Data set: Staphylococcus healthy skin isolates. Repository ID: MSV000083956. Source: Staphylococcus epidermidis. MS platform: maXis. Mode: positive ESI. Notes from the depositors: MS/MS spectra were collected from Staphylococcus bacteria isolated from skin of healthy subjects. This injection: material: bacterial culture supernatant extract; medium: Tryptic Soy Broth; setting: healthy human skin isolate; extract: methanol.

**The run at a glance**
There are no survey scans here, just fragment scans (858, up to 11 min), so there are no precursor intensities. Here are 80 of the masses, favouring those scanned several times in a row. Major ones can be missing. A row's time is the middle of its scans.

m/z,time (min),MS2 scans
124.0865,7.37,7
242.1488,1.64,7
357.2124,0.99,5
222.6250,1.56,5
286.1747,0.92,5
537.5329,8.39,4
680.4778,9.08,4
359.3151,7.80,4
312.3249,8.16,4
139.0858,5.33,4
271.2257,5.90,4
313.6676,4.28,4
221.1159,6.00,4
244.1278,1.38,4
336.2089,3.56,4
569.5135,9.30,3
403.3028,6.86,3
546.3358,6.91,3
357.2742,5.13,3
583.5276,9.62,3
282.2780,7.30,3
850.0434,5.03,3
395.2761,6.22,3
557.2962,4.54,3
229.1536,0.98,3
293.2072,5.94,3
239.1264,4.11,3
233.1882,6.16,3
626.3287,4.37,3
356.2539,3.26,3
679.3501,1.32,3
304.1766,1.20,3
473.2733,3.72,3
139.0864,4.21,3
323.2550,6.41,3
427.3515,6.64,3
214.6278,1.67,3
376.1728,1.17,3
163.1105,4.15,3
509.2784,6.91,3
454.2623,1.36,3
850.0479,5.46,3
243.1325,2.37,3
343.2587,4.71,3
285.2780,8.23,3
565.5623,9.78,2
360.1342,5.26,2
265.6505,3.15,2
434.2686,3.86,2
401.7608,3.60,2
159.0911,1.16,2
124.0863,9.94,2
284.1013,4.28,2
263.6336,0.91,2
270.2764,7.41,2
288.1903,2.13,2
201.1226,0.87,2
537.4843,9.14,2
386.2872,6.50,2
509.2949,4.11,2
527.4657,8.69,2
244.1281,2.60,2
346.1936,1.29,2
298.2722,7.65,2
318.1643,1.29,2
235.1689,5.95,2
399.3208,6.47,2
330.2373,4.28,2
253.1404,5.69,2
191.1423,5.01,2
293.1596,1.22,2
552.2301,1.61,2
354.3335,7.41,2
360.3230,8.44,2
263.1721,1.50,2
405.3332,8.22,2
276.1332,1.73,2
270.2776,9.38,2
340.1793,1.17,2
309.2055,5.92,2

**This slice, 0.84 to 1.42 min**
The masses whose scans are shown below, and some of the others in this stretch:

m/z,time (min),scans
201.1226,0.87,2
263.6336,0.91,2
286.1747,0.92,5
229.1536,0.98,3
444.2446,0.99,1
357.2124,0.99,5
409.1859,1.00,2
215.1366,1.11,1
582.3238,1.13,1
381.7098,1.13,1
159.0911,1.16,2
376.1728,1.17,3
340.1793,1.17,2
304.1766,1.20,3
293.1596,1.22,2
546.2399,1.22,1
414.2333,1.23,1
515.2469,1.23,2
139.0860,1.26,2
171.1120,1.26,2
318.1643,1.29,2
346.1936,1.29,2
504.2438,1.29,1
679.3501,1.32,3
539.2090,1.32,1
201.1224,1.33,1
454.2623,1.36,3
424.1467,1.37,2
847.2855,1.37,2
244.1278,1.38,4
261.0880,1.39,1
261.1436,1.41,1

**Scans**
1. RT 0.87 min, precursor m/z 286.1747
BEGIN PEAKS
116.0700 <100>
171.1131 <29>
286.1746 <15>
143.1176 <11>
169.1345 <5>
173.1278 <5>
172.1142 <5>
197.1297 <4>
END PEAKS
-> C13H24N3O4+; most likely C13H23N3O4 as [M+H]+. No structure assigned. Class: Carboxylic acids and derivatives.
Structure candidates for C13H23N3O4 [M+H]+, most likely first: Gly-Leu-Pro, CC(C)CC(NC(=O)CN)C(=O)N1CCCC1C(=O)O 14%; Ala-Val-Pro, CC(N)C(=O)NC(C(=O)N1CCCC1C(=O)O)C(C)C 9%; Gly-Ile-Pro, CCC(C)C(NC(=O)CN)C(=O)N1CCCC1C(=O)O 6%; CC(C)CC(N)C(=O)NCC(=O)N1CCCC1C(=O)O 6%; Val-Ala-Pro, CC(NC(=O)C(N)C(C)C)C(=O)N1CCCC1C(=O)O 3%; something else 62%
Peak formulas, by exact mass: 116.0700 C5H10NO2+ (loss of C8H14N2O2); 143.1176 C7H15N2O+ (loss of C6H9NO3); 169.1345 C9H17N2O+ (loss of C4H7NO3); 171.1131 C8H15N2O2+ (loss of C5H9NO2); 173.1278 C8H17N2O2+ (loss of C5H7NO2); 197.1297 C10H17N2O2+ (loss of C3H7NO2); 286.1746 C13H24N3O4+ precursor

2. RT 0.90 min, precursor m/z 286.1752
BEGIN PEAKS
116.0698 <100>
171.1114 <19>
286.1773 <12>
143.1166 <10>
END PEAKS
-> C13H24N3O4+; most likely C13H23N3O4 as [M+H]+. No structure assigned. Class: Carboxylic acids and derivatives.
Structure candidates for C13H23N3O4 [M+H]+, most likely first: Gly-Leu-Pro, CC(C)CC(NC(=O)CN)C(=O)N1CCCC1C(=O)O 14%; Ala-Val-Pro, CC(N)C(=O)NC(C(=O)N1CCCC1C(=O)O)C(C)C 9%; Gly-Ile-Pro, CCC(C)C(NC(=O)CN)C(=O)N1CCCC1C(=O)O 6%; CC(C)CC(N)C(=O)NCC(=O)N1CCCC1C(=O)O 6%; Val-Ala-Pro, CC(NC(=O)C(N)C(C)C)C(=O)N1CCCC1C(=O)O 3%; something else 62%
Peak formulas, by exact mass: 116.0698 C5H10NO2+ (loss of C8H14N2O2); 143.1166 C7H15N2O+ (loss of C6H9NO3); 171.1114 C8H15N2O2+ (loss of C5H9NO2); 286.1773 C13H24N3O4+ precursor

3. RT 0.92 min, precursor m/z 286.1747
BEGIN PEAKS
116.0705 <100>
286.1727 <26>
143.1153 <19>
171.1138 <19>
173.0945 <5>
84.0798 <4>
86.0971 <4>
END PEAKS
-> C13H24N3O4+; most likely C13H23N3O4 as [M+H]+. No structure assigned. Class: Carboxylic acids and derivatives.
Structure candidates for C13H23N3O4 [M+H]+, most likely first: Gly-Leu-Pro, CC(C)CC(NC(=O)CN)C(=O)N1CCCC1C(=O)O 14%; Ala-Val-Pro, CC(N)C(=O)NC(C(=O)N1CCCC1C(=O)O)C(C)C 9%; Gly-Ile-Pro, CCC(C)C(NC(=O)CN)C(=O)N1CCCC1C(=O)O 6%; CC(C)CC(N)C(=O)NCC(=O)N1CCCC1C(=O)O 6%; Val-Ala-Pro, CC(NC(=O)C(N)C(C)C)C(=O)N1CCCC1C(=O)O 3%; something else 62%
Peak formulas, by exact mass: 84.0798 C5H10N+; 86.0971 C5H12N+; 116.0705 C5H10NO2+ (loss of C8H14N2O2); 171.1138 C8H15N2O2+ (loss of C5H9NO2); 286.1727 C13H24N3O4+ precursor

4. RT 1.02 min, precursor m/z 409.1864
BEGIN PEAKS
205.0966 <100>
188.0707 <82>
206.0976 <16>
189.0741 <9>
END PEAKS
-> The ion is C22H25N4O4+. Class: Indoles and derivatives.
Peak formulas, by exact mass: 188.0707 C11H10NO2+; 205.0966 C11H13N2O2+

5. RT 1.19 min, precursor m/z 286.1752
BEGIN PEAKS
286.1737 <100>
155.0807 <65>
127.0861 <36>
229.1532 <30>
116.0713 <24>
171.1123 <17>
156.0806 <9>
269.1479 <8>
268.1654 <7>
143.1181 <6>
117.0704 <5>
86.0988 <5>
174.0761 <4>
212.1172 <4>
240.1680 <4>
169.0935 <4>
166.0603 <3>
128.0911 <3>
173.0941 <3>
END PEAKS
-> C13H24N3O4+; most likely C13H23N3O4 as [M+H]+. No structure assigned.
Structure candidates for C13H23N3O4 [M+H]+, most likely first: Gly-Pro-Ile, CCC(C)C(NC(=O)C1CCCN1C(=O)CN)C(=O)O 20%; Gly-Pro-Leu, CC(C)CC(NC(=O)C1CCCN1C(=O)CN)C(=O)O 17%; something else 63%
Peak formulas, by exact mass: 116.0713 C5H10NO2+ (loss of C8H14N2O2); 117.0704 C9H9+; 127.0861 C6H11N2O+ (loss of C7H13NO3); 143.1181 C7H15N2O+ (loss of C6H9NO3); 155.0807 C7H11N2O2+ (loss of C6H13NO2); 156.0806 C11H10N+; 171.1123 C8H15N2O2+ (loss of C5H9NO2); 174.0761 C7H12NO4+ (loss of C6H12N2); 229.1532 C11H21N2O3+ (loss of C2H3NO); 240.1680 C12H22N3O2+ (loss of CH2O2); 268.1654 C13H22N3O3+ (loss of H2O); 269.1479 C13H21N2O4+ (loss of NH3); 286.1737 C13H24N3O4+ precursor

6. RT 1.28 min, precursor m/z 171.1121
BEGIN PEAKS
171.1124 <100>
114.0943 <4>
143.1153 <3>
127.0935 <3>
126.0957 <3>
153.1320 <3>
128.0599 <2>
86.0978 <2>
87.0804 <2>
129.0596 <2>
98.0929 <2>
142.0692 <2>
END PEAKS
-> Tentative composition C8H15N2O2+. Possibly formed in the source.

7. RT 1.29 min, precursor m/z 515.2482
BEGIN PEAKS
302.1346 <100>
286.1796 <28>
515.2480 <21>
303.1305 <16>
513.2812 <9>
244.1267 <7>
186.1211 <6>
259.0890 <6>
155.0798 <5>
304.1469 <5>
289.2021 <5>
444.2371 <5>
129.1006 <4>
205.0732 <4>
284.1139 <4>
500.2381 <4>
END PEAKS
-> C21H35N6O9+; most likely C21H34N6O9 as [M+H]+. No structure assigned.
Structure candidates for C21H34N6O9 [M+H]+, most likely first: CC(C)C(NC(=O)C(N)CC(N)=O)C(=O)N1CCCC1C(=O)NCC(=O)NC(CCC(=O)O)C(=O)O (in silico) 13%; something else 87%
Peak formulas, by exact mass: 284.1139 C13H18NO6+; 286.1796 C18H24NO2+; 302.1346 C12H20N3O6+; 444.2371 C20H34N3O8+ (loss of CHN3O); 515.2480 C21H35N6O9+ precursor

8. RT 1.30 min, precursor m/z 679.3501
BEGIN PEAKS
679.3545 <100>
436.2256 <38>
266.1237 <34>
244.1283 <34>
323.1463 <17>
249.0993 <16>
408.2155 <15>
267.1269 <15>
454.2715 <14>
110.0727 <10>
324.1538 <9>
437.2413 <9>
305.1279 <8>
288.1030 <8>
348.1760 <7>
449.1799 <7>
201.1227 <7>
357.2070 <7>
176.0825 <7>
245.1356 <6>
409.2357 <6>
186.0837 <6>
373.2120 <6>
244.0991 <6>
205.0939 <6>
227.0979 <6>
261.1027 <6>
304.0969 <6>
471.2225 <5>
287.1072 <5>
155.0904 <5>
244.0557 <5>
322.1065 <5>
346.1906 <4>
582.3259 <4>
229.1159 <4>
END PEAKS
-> Tentative composition C29H47N10O9+.
Structure candidates for C29H46N10O9 [M+H]+, most likely first: CC(C)CC(NC(=O)CNC(=O)C(CCC(N)=O)NC(=O)C(N)Cc1cnc[nH]1)C(=O)N1CCCC1C(=O)NC(CCC(N)=O)C(=O)O 39%; CC(NC(=O)C(NC(=O)C(Cc1cnc[nH]1)NC(=O)C(N)CCC(N)=O)C(C)C)C(=O)N1CCCC1C(=O)NC(CCC(N)=O)C(=O)O (in silico) 4%; something else 57%
Peak formulas, by exact mass: 176.0825 C9H10N3O+; 582.3259 C26H44N7O8+ (loss of C3H3N3O); 679.3545 C29H47N10O9+ precursor

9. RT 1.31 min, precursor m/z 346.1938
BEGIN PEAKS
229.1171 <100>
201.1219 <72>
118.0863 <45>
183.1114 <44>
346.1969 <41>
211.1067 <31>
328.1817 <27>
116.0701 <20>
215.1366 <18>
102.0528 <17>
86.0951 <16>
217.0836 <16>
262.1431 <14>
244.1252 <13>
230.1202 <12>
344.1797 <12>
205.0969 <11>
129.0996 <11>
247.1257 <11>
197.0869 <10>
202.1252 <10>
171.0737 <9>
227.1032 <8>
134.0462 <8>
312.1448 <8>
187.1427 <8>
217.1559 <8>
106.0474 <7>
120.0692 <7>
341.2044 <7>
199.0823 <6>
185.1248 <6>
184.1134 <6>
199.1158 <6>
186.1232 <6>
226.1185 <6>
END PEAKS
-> [M+H]+ of C15H27N3O6; a weak lead is Glu-Val-Val, CC(C)C(NC(=O)C(NC(=O)C(N)CCC(=O)O)C(C)C)C(=O)O or something close to it.
Structure candidates for C15H27N3O6 [M+H]+, most likely first: Glu-Val-Val, CC(C)C(NC(=O)C(NC(=O)C(N)CCC(=O)O)C(C)C)C(=O)O 36%; something else 64%
Peak formulas, by exact mass: 86.0951 C5H12N+; 116.0701 C5H10NO2+; 118.0863 C5H12NO2+; 134.0462 C4H8NO4+; 183.1114 C9H15N2O2+ (loss of C6H13NO4); 186.1232 C8H16N3O2+ (loss of C7H12O4); 187.1427 C9H19N2O2+ (loss of C6H9NO4); 201.1219 C9H17N2O3+ (loss of C6H11NO3); 211.1067 C10H15N2O3+ (loss of C5H13NO3); 215.1366 C10H19N2O3+ (loss of C5H9NO3); 217.1559 C10H21N2O3+ (loss of C5H7NO3); 226.1185 C10H16N3O3+ (loss of C5H12O3); 227.1032 C10H15N2O4+ (loss of C5H13NO2); 229.1171 C10H17N2O4+ (loss of C5H11NO2); 247.1257 C10H19N2O5+ (loss of C5H9NO); 346.1969 C15H28N3O6+ precursor

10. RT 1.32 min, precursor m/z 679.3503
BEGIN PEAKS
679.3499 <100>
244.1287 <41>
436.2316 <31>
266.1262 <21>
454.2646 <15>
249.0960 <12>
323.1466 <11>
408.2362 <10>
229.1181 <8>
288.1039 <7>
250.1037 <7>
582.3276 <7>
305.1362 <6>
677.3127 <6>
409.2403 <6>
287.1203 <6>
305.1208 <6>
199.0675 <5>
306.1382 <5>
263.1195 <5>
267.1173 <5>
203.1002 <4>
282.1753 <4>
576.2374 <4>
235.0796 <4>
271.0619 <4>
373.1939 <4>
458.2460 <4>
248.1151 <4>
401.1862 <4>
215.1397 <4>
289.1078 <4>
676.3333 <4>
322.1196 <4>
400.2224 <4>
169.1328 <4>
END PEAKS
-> C29H47N10O9+; most likely C29H46N10O9 as [M+H]+. No structure assigned. This scan alone may not settle the call.
Structure candidates for C29H46N10O9 [M+H]+, most likely first: CC(C)CC(NC(=O)CNC(=O)C(CCC(N)=O)NC(=O)C(N)Cc1cnc[nH]1)C(=O)N1CCCC1C(=O)NC(CCC(N)=O)C(=O)O 10%; CCC(C)C(NC(=O)CNC(=O)C(CCC(N)=O)NC(=O)C(N)Cc1cnc[nH]1)C(=O)N1CCCC1C(=O)NC(CCC(N)=O)C(=O)O (in silico) 3%; something else 87%
Peak formulas, by exact mass: 169.1328 C9H17N2O+; 215.1397 C10H19N2O3+; 576.2374 C25H34N7O9+ (loss of C4H13N3); 582.3276 C26H44N7O8+ (loss of C3H3N3O); 679.3499 C29H47N10O9+ precursor

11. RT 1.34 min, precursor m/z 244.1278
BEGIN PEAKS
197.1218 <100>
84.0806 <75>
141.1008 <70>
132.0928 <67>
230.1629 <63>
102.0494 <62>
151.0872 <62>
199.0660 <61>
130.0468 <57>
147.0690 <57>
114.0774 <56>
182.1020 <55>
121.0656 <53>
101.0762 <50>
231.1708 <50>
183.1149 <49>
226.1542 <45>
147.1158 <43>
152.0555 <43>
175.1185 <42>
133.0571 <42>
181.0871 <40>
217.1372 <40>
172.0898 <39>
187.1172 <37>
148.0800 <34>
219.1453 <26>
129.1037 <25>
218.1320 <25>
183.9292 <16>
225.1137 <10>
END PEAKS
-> Low-mass fragments fit 129.1037 C6H13N2O+, 84.0806 C5H10N+.

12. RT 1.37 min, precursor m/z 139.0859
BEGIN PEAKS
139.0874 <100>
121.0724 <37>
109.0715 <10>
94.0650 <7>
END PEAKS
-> The ion is C7H11N2O+. This scan alone may not settle the call.

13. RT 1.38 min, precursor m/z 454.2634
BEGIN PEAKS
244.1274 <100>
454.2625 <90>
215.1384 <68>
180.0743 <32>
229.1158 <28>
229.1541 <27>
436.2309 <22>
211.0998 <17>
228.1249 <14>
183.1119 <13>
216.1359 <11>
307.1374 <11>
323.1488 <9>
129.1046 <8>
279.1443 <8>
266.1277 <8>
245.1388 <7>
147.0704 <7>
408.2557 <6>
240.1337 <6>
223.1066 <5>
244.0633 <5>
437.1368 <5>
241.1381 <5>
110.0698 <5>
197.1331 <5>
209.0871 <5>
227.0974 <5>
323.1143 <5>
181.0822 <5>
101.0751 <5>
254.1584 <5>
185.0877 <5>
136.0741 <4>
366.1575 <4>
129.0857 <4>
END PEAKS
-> Unknown.

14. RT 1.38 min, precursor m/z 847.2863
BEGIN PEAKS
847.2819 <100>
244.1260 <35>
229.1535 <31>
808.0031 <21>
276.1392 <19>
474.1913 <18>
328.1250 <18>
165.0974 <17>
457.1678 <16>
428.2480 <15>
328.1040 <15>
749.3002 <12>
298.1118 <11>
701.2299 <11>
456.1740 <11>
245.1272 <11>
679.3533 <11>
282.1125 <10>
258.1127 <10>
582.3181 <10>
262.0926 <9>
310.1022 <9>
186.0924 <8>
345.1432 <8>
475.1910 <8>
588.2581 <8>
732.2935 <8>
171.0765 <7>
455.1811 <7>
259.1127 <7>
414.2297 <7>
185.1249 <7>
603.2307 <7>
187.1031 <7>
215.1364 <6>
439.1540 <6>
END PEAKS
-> Neutral losses: C6H10O4 to 701.2299.

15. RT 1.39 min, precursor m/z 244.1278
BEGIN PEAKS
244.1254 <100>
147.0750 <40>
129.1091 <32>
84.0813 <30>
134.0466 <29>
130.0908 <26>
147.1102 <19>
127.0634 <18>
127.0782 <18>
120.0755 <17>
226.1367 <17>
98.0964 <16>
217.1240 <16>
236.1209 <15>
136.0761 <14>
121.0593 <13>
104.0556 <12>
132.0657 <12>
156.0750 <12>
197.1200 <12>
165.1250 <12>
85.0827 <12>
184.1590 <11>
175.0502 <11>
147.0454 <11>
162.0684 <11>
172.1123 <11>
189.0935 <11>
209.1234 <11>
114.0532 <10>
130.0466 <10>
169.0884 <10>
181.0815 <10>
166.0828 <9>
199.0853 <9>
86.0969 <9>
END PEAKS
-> Neutral losses: C6H6 to 166.0828. Low-mass fragments fit 98.0964 C6H12N+, 86.0969 C5H12N+, 84.0813 C5H10N+.

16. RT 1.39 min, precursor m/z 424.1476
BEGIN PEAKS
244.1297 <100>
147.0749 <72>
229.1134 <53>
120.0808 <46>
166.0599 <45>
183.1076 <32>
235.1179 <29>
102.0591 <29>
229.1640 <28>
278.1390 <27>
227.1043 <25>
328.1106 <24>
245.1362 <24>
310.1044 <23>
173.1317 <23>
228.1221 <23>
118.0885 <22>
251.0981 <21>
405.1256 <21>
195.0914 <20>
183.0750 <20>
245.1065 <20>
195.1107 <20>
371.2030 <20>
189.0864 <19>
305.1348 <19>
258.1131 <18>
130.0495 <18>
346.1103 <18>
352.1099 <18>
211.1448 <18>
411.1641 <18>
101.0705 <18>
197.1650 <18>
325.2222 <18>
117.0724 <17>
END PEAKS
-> Low-mass fragments fit 147.0749 C5H11N2O3+, 101.0705 C4H9N2O+.

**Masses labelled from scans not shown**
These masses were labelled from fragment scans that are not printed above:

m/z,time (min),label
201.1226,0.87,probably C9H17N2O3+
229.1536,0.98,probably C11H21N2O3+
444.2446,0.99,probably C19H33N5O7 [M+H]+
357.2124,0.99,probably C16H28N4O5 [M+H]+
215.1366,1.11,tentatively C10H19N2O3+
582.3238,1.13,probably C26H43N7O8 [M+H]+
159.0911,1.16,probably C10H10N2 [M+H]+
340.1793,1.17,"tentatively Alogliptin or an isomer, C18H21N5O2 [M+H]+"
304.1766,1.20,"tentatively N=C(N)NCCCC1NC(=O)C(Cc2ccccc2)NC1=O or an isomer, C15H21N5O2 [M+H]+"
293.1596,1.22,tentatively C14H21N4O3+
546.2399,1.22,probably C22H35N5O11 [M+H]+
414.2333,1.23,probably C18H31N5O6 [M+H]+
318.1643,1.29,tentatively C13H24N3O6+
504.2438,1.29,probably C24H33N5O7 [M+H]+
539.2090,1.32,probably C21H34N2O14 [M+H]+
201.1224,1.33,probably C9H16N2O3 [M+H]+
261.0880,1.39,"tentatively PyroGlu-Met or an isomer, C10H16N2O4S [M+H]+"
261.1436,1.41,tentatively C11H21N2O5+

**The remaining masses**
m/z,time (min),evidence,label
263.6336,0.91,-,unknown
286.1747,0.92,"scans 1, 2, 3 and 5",probably C13H23N3O4 [M+H]+
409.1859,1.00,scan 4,C22H25N4O4+
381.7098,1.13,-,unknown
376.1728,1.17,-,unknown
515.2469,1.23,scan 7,probably C21H34N6O9 [M+H]+
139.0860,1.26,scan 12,probably C7H11N2O+
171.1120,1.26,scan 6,tentatively C8H15N2O2+
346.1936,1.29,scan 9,"tentatively Glu-Val-Val or an isomer, C15H27N3O6 [M+H]+"
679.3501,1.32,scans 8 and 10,probably C29H46N10O9 [M+H]+
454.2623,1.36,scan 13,unknown
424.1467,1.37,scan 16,unknown
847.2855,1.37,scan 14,unknown
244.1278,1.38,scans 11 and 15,unknown